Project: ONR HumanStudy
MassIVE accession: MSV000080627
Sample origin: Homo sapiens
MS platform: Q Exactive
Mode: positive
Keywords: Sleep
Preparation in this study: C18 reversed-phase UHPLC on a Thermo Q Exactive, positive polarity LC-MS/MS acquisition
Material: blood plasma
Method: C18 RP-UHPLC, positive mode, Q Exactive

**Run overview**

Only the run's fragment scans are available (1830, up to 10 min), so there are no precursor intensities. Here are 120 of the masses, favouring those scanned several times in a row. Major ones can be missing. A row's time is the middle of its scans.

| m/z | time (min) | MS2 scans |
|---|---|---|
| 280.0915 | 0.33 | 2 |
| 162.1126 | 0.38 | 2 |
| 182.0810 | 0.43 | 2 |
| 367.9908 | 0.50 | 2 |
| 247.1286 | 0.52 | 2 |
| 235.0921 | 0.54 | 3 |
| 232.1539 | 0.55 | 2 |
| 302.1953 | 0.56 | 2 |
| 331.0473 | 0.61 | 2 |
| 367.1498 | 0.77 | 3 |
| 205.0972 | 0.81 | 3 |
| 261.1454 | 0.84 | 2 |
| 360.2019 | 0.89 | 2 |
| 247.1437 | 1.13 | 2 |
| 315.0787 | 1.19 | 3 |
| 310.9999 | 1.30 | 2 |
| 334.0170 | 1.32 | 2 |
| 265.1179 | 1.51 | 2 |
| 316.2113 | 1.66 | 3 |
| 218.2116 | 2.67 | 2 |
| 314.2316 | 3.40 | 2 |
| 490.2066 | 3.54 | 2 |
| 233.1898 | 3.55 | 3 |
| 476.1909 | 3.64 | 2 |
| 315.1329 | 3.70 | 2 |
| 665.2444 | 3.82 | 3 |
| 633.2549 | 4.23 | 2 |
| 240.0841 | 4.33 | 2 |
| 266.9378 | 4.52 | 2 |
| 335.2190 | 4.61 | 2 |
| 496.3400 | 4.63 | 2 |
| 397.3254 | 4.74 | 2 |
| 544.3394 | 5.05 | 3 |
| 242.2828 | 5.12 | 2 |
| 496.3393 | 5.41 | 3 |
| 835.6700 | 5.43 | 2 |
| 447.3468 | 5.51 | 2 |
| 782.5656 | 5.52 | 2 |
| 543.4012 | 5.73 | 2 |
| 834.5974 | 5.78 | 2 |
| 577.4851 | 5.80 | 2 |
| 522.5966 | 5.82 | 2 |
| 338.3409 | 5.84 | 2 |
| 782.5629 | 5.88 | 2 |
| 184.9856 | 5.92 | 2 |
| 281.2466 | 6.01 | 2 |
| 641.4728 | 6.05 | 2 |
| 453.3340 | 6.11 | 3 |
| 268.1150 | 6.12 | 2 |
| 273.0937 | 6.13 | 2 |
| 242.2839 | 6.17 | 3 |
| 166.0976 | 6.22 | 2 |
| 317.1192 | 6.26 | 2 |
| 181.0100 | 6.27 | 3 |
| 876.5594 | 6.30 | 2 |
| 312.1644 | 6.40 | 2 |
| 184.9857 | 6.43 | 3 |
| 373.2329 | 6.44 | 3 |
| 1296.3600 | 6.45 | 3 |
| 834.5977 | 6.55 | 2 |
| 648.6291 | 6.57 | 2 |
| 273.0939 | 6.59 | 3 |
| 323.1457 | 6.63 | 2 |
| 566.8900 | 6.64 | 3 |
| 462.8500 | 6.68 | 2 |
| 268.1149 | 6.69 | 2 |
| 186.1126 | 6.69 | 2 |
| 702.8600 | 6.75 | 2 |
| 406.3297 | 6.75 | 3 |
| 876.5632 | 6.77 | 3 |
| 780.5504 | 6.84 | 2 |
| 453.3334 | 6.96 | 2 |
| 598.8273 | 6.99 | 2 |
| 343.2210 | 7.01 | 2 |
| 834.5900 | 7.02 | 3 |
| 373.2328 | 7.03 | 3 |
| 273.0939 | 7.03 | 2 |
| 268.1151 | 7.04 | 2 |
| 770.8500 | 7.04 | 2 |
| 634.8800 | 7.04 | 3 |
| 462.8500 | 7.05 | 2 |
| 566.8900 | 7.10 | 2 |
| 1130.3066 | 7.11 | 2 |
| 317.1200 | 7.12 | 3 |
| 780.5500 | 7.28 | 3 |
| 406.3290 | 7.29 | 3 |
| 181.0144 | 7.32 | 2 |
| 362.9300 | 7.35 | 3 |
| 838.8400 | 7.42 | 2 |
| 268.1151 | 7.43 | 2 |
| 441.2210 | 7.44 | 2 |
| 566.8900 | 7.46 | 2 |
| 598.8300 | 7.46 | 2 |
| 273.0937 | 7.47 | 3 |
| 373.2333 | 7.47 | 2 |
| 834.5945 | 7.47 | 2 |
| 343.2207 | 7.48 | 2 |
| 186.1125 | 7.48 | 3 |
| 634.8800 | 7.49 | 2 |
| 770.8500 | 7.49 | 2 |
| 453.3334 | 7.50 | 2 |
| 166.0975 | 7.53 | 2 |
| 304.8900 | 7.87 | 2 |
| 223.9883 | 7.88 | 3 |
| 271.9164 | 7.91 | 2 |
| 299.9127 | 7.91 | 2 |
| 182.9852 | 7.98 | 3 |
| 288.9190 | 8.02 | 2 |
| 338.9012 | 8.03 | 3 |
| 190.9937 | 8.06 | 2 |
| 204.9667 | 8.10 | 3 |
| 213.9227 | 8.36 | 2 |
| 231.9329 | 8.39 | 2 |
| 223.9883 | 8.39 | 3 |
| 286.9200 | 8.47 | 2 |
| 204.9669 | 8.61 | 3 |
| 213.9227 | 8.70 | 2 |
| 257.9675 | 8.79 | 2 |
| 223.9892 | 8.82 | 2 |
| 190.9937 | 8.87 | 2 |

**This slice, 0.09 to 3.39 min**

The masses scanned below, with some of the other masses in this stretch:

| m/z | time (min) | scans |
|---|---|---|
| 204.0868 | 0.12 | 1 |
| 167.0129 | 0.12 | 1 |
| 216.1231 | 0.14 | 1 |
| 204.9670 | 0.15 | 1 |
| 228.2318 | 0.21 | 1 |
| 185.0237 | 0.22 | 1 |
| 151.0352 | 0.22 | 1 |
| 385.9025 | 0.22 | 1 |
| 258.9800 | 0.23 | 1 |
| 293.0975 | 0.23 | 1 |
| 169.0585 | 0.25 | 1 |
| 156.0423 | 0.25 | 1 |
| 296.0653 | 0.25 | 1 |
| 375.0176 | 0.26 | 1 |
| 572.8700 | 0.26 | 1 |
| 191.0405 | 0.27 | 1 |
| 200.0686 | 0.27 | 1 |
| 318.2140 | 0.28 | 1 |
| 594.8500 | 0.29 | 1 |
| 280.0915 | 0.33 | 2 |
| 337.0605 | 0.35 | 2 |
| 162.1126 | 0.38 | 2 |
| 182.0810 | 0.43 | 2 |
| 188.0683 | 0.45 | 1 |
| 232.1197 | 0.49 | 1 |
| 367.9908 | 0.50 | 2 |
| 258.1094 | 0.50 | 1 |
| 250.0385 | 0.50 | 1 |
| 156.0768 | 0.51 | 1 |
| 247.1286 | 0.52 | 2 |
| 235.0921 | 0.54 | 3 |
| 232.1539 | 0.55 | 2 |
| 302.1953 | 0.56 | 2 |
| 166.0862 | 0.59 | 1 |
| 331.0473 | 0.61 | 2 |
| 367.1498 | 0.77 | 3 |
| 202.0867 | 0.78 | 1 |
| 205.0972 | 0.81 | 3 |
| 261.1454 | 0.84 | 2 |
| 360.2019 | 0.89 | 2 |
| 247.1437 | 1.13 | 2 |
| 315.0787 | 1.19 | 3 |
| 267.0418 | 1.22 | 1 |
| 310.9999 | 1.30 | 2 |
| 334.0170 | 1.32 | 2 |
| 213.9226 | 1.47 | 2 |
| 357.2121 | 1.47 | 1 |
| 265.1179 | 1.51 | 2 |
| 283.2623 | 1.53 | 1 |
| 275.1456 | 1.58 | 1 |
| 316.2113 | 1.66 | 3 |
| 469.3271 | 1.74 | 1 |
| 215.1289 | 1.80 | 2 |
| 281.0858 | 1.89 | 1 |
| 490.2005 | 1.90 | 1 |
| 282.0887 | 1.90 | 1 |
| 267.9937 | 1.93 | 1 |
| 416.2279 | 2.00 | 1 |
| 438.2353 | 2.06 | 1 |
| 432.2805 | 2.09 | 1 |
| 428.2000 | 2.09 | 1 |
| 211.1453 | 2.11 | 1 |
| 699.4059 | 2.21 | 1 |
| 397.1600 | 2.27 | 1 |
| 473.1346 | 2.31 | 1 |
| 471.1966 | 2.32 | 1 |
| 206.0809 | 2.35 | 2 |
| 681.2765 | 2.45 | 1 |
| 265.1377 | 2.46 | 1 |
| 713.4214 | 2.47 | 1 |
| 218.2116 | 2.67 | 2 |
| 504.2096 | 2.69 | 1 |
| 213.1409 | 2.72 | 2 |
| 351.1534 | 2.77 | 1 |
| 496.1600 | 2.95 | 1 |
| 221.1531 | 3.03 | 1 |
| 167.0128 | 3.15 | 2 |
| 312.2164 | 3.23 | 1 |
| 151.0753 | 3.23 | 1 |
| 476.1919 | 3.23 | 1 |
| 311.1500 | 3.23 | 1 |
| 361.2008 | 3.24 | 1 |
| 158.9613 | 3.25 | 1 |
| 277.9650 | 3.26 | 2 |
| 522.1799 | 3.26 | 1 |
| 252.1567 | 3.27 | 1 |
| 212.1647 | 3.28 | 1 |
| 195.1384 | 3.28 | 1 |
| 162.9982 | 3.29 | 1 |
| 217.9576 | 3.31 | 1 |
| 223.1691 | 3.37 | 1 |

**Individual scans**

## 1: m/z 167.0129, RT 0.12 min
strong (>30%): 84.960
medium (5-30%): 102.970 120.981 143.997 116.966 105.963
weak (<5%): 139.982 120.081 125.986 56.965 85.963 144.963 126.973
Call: Reads as inorganic or metal-containing ion.

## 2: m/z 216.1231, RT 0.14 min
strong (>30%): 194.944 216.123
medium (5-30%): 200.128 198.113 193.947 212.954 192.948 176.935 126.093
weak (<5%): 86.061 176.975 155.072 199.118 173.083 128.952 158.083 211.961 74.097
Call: Tentative composition C10H18NO4+. This scan alone may not settle the call. Some main peaks are unassigned, so the spectrum may be mixed.

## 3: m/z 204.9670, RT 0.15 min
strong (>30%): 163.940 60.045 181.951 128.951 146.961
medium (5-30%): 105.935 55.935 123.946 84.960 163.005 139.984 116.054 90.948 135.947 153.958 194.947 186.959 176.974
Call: Reads as inorganic or metal-containing ion.

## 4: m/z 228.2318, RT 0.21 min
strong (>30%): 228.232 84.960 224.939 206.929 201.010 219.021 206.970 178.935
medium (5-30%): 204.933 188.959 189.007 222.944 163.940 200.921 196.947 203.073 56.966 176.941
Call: Tentative composition C14H30NO+. This scan alone may not settle the call. Some main peaks are unassigned, so the spectrum may be mixed.

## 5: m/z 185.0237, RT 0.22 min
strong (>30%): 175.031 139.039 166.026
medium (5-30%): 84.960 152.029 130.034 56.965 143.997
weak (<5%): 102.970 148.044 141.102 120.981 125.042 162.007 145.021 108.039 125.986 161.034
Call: Likely calcium adduct ion: CaC5H9N2O3+. This scan alone may not settle the call.

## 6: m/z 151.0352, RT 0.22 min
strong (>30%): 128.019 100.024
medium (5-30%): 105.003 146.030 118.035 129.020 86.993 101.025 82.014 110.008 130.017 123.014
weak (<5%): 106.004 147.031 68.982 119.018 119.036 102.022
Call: Likely magnesium adduct ion: MgC5H7N2O2+.

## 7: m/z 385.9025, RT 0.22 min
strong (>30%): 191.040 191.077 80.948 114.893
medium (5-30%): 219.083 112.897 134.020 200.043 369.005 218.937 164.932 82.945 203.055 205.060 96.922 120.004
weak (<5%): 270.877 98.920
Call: Reads as inorganic or metal-containing ion. This scan alone may not settle the call.

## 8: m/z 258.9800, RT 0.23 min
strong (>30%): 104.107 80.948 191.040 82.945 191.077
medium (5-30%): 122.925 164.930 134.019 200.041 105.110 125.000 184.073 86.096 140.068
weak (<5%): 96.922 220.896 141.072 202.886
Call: Unknown.

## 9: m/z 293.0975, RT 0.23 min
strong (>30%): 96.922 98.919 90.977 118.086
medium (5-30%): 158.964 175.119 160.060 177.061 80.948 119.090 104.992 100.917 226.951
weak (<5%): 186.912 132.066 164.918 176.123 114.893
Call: Tentative composition C10H17N2O8+. Some main peaks are unassigned, so the spectrum may be mixed.

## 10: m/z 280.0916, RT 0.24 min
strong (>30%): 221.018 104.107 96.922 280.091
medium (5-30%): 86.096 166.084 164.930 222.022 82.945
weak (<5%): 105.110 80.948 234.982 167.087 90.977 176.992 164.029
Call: Best structure, with high confidence: Glycero-3-phosphocholine, C[N+](C)(C)CCOP(=O)([O-])OCC(O)CO (C8H20NO6P, [M+Na]+). Likely class: Glycerophospholipids.
Fragment ions: 86.096 C5H12N+; 104.107 C5H14NO+ choline; 221.018 C5H11NaO6P+; 280.091 C8H20NNaO6P+ precursor
Ranked candidates for C8H20NO6P [M+Na]+: Glycero-3-phosphocholine, C[N+](C)(C)CCOP(=O)([O-])OCC(O)CO 0.94; not listed 0.06

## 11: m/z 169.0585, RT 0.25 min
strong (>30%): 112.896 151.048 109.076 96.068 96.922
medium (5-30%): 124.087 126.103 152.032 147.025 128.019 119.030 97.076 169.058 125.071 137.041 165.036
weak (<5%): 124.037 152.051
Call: Ion formula C5H10N2NaO3+; adduct and structure open. Some main peaks are unassigned, so the spectrum may be mixed.

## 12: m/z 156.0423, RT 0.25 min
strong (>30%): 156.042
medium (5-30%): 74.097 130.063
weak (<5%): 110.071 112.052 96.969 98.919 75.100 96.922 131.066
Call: Precursor loses CO2 to 112.052.

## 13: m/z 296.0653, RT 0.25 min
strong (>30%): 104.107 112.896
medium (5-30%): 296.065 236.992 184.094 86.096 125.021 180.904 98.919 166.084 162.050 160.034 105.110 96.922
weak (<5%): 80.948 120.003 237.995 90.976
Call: Elutes with scan 10, and together they fit one molecule, C8H20NO6P, as [M+Na]+ there and [M+K]+ here. The ion is then C8H20KNO6P+.
Fragment ions: 86.096 C5H12N+; 104.107 C5H14NO+; 236.992 C5H11KO6P+; 296.065 C8H20KNO6P+ precursor

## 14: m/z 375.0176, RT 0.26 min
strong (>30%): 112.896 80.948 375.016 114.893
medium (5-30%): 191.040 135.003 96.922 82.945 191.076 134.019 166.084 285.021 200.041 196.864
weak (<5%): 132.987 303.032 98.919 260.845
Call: Reads as inorganic or metal-containing ion.

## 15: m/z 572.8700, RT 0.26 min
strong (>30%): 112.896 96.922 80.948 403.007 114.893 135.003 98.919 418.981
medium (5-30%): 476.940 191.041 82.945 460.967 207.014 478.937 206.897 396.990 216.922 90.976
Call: Reads as inorganic or metal-containing ion.

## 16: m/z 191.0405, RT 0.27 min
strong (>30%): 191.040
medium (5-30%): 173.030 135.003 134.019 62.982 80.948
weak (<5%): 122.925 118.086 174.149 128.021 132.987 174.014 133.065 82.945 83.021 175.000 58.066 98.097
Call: Precursor loses NH3 to 174.014, H2O to 173.030.

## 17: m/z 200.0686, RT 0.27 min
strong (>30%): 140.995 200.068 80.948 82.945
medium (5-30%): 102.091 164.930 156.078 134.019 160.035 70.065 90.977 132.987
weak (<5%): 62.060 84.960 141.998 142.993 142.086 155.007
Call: Ion formula C7H15KNO3+; adduct and structure open. Another ion of the same compound would help confirm this.

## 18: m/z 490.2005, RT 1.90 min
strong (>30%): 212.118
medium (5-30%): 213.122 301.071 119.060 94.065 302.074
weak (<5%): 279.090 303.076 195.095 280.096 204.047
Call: By mass alone: 119.060 C7H7N2+, 94.065 C6H8N+.

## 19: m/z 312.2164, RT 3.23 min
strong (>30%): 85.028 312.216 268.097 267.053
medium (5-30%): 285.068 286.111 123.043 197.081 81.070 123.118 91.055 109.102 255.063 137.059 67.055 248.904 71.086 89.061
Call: Tentative composition C17H30NO4+.
Fragment ions: 67.055 C5H7+; 71.086 C5H11+; 81.070 C6H9+; 85.028 C4H5O2+; 91.055 C7H7+; 109.102 C8H13+; 123.043 C7H7O2+; 123.118 C9H15+; 137.059 C8H9O2+; 197.081 C10H13O4+; 312.216 C17H30NO4+ precursor

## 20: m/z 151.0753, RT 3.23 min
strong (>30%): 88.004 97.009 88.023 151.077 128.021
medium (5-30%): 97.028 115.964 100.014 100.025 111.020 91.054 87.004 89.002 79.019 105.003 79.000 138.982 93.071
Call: Ion formula C9H11O2+; adduct and structure open. Possibly formed in the source. Some main peaks are unassigned, so the spectrum may be mixed.

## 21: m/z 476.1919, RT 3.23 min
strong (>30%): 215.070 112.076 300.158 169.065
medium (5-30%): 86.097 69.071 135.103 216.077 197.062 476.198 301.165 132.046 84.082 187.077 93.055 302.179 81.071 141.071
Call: C24H30NO9+; most likely C24H29NO9 as [M+H]+. No structure assigned.
Fragment ions: 69.071 C5H9+; 81.071 C6H9+; 84.082 C5H10N+; 86.097 C5H12N+; 93.055 C3H9O3+; 112.076 C6H10NO+; 135.103 C9H13N+•; 169.065 C12H9O+; 215.070 C13H11O3+; 216.077 C13H12O3+•; 300.158 C18H22NO3+; 301.165 C15H25O6+

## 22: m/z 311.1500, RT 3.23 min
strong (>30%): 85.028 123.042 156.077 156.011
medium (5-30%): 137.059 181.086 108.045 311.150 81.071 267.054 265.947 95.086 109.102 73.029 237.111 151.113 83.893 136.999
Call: By mass alone: 109.102 C8H13+, 108.045 C6H6NO+, 95.086 C7H11+, 85.028 C4H5O2+, 81.071 C6H9+, 73.029 C3H5O2+.

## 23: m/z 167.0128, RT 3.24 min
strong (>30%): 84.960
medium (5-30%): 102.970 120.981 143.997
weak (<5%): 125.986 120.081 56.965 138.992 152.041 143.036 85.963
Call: Reads as inorganic or metal-containing ion.

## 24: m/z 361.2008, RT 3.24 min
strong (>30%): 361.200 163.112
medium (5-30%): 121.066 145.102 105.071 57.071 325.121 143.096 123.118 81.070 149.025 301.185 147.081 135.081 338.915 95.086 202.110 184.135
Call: C21H29O5+; most likely C21H28O5 as [M+H]+. No structure assigned. Likely class: Steroids and steroid derivatives.
Fragment ions: 57.071 C4H9+; 81.070 C6H9+; 95.086 C7H11+; 105.071 C8H9+; 123.118 C9H15+; 135.081 C9H11O+; 147.081 C10H11O+; 163.112 C11H15O+; 361.200 C21H29O5+ precursor
Ranked candidates for C21H28O5 [M+H]+: Cortisone, CC12CCC(=O)C=C1CCC1C2C(=O)CC2(C)C1CCC2(O)C(=O)CO 0.34; CC(=O)C1CCC2C3CCC4=CC(=O)C(O)(O)CC4(C)C3C(=O)CC12C 0.05; CC(=O)C1CCC2C3CCC4=CC(=O)C(O)C(O)C4(C)C3C(=O)CC12C 0.04; not listed 0.57

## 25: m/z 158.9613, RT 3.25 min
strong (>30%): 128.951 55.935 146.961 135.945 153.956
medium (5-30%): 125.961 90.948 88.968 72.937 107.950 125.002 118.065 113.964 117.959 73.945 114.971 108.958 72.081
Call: Reads as salt cluster ion.

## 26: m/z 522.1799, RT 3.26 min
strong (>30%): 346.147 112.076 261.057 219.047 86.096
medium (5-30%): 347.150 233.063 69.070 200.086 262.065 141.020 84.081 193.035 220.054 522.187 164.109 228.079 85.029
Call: Ranked ion formulas (unconfirmed): C25H32NO9S+ 0.12. Precursor loses C6H8O6 to 346.147. By mass alone: 86.096 C5H12N+, 85.029 C4H5O2+, 84.081 C5H10N+, 69.070 C5H9+. Often a marker: 86.096 (leucine or isoleucine immonium); isomers are possible.

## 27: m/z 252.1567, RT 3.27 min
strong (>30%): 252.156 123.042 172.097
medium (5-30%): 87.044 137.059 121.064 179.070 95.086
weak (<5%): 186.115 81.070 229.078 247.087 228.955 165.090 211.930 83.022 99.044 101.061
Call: Tentative composition C12H23NNaO3+.
Fragment ions: 81.070 C6H9+; 87.044 C4H7O2+; 95.086 C7H11+; 99.044 C5H7O2+; 101.061 C5H9O2+; 121.064 C8H9O+; 123.042 C5H8NaO2+; 137.059 C8H9O2+; 165.090 C10H13O2+; 172.097 C8H14NO3+; 252.156 C12H23NNaO3+ precursor
Ranked candidates for C12H23NO3 [M+Na]+: GABA-C8:0, CCCCCCCC(=O)NCCCC(=O)O 0.11; 6-(hexylamino)-6-oxohexanoic acid, CCCCCCNC(=O)CCCCC(=O)O 0.08; Val-C7:0, CCCCCCC(=O)NC(C(=O)O)C(C)C (in silico) 0.07; 3-methyl-2-(5-methylhexanoylamino)butanoic acid, CC(C)CCCC(=O)NC(C(=O)O)C(C)C 0.05; not listed 0.69

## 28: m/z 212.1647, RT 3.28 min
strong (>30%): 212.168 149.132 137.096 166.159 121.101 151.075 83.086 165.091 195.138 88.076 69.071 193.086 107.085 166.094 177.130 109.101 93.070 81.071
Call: Ranked ion formulas (unconfirmed): C12H22NO2+ 0.67. Under C12H22NO2+: fragment formulas: 195.138 C12H19O2+, 166.159 C11H20N+, 149.132 C11H17+, 137.096 C9H13O+, 121.101 C9H13+, 109.101 C8H13+, 107.085 C8H11+, 93.070 C7H9+, 88.076 C4H10NO+, 83.086 C6H11+, 81.071 C6H9+, 69.071 C5H9+. Precursor loses NH3 to 195.138, CH2O2 to 166.159, C3H9NO2 to 121.101.

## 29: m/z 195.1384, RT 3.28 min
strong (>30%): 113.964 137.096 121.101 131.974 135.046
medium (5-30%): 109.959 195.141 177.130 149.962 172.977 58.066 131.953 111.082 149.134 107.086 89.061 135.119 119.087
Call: C12H19O2+; most likely C12H18O2 as [M+H]+. No structure assigned.

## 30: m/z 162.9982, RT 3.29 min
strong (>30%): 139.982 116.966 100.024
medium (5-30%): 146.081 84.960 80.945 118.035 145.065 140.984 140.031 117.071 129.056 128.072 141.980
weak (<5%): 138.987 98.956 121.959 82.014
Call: Reads as inorganic or metal-containing ion. This scan alone may not settle the call.

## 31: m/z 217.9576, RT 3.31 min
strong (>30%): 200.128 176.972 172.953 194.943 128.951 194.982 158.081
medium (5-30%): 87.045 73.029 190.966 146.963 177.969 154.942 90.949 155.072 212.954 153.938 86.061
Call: Reads as inorganic or metal-containing ion.

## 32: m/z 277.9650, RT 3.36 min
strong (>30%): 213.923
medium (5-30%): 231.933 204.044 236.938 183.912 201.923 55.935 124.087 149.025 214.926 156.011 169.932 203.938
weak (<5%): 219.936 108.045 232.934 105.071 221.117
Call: Reads as inorganic or metal-containing ion.

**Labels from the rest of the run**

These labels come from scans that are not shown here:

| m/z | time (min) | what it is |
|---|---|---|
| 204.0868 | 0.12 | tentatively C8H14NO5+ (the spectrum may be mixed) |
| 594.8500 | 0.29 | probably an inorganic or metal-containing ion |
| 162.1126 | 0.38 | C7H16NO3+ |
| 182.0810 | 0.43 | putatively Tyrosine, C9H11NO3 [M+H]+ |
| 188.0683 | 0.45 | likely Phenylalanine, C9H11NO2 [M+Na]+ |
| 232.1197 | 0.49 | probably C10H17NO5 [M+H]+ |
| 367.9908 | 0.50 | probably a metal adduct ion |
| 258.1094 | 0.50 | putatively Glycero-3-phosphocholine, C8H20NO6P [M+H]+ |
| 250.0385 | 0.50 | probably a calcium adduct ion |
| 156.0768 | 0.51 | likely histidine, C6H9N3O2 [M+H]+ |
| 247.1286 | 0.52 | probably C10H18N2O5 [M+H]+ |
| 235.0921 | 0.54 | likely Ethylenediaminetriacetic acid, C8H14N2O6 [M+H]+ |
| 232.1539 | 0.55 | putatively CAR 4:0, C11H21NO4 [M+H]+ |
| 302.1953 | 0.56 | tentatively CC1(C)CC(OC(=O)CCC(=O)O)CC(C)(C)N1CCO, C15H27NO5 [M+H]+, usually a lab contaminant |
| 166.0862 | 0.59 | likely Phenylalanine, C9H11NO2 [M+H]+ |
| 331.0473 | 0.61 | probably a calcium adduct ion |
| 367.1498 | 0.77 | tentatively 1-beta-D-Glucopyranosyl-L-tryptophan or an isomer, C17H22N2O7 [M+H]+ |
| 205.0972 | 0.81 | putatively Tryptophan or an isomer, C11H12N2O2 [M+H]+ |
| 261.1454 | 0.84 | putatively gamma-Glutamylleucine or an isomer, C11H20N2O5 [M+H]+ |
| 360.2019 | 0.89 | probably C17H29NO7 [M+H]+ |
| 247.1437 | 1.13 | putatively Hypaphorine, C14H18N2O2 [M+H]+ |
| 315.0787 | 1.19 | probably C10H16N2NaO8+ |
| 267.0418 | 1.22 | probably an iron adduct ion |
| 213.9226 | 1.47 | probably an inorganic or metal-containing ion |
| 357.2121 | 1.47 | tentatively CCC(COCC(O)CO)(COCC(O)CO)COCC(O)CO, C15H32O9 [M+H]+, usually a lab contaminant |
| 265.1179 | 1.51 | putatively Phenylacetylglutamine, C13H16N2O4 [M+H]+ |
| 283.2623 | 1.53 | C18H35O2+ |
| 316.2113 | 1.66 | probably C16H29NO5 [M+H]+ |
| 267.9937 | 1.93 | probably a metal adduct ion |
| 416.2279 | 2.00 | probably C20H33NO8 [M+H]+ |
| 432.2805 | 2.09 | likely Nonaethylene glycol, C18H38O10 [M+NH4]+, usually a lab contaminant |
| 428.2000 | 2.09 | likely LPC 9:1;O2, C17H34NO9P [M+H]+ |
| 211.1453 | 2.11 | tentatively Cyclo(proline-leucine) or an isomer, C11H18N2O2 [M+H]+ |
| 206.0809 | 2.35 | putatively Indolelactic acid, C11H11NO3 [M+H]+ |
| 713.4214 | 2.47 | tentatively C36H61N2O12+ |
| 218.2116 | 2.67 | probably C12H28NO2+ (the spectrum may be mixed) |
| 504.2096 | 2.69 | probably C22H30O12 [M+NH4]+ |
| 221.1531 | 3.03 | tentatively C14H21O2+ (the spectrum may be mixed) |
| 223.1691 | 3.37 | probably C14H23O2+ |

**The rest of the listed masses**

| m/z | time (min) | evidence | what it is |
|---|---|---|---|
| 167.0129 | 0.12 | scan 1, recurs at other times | probably an inorganic or metal-containing ion (perhaps background, or a peak's tail) |
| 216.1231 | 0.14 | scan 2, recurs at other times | tentatively C10H18NO4+ (the spectrum may be mixed) (perhaps background, or a peak's tail) |
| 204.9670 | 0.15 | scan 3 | probably an inorganic or metal-containing ion |
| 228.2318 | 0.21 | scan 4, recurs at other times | tentatively C14H30NO+ (the spectrum may be mixed) (perhaps background, or a peak's tail) |
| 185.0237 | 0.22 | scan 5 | probably a calcium adduct ion |
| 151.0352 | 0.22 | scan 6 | probably a magnesium adduct ion |
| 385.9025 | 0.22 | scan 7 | probably an inorganic or metal-containing ion |
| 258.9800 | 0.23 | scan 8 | unknown |
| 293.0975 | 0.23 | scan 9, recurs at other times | tentatively C10H17N2O8+ (the spectrum may be mixed) (perhaps background, or a peak's tail) |
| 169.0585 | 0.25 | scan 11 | probably C5H10N2NaO3+ (the spectrum may be mixed) |
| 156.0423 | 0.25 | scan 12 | unknown |
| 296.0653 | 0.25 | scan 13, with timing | probably [M+K]+ of the molecule that gives 280.0915 (Glycero-3-phosphocholine) |
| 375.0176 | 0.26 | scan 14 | probably an inorganic or metal-containing ion |
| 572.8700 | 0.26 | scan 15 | probably an inorganic or metal-containing ion |
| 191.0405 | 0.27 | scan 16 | unknown |
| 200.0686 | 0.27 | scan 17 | probably C7H15KNO3+ |
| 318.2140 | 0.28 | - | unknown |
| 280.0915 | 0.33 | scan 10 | Glycero-3-phosphocholine, C8H20NO6P [M+Na]+ |
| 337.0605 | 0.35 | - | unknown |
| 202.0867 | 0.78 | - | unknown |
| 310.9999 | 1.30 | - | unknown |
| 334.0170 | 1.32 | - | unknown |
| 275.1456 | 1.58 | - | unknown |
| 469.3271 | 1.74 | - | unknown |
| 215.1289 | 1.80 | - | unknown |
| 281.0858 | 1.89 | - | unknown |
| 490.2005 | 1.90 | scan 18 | unknown |
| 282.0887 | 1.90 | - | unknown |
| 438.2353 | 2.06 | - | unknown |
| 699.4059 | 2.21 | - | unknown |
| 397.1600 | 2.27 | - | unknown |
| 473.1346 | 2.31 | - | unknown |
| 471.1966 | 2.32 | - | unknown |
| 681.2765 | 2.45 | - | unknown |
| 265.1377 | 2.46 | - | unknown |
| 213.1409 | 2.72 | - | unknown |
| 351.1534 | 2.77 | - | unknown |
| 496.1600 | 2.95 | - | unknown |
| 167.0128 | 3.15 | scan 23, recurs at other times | probably an inorganic or metal-containing ion (perhaps background, or a peak's tail) |
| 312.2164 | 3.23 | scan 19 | tentatively C17H30NO4+ |
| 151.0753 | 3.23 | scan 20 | probably C9H11O2+ (the spectrum may be mixed) |
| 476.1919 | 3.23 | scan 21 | probably C24H29NO9 [M+H]+ |
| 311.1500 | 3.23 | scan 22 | unknown |
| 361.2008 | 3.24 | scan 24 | probably C21H28O5 [M+H]+ |
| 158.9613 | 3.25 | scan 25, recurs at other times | probably a salt cluster ion (perhaps background, or a peak's tail) |
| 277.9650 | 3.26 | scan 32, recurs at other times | probably an inorganic or metal-containing ion (perhaps background, or a peak's tail) |
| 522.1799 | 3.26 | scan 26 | unknown |
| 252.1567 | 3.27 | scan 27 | tentatively C12H23NNaO3+ |
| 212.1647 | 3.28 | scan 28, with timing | probably [M+NH4]+ of the molecule that gives 195.1384 (C12H18O2) |
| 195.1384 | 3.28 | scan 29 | probably C12H18O2 [M+H]+ |
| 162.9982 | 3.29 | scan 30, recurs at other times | probably an inorganic or metal-containing ion (perhaps background, or a peak's tail) |
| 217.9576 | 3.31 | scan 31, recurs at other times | probably an inorganic or metal-containing ion (perhaps background, or a peak's tail) |

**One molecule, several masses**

- At 0.33 min, 2 masses probably come from one molecule, Glycero-3-phosphocholine (C8H20NO6P): 280.0915 [M+Na]+ and 296.0653 [M+K]+.
- At 3.28 min, 2 masses probably come from one molecule, C12H18O2: 195.1384 [M+H]+ and 212.1647 [M+NH4]+.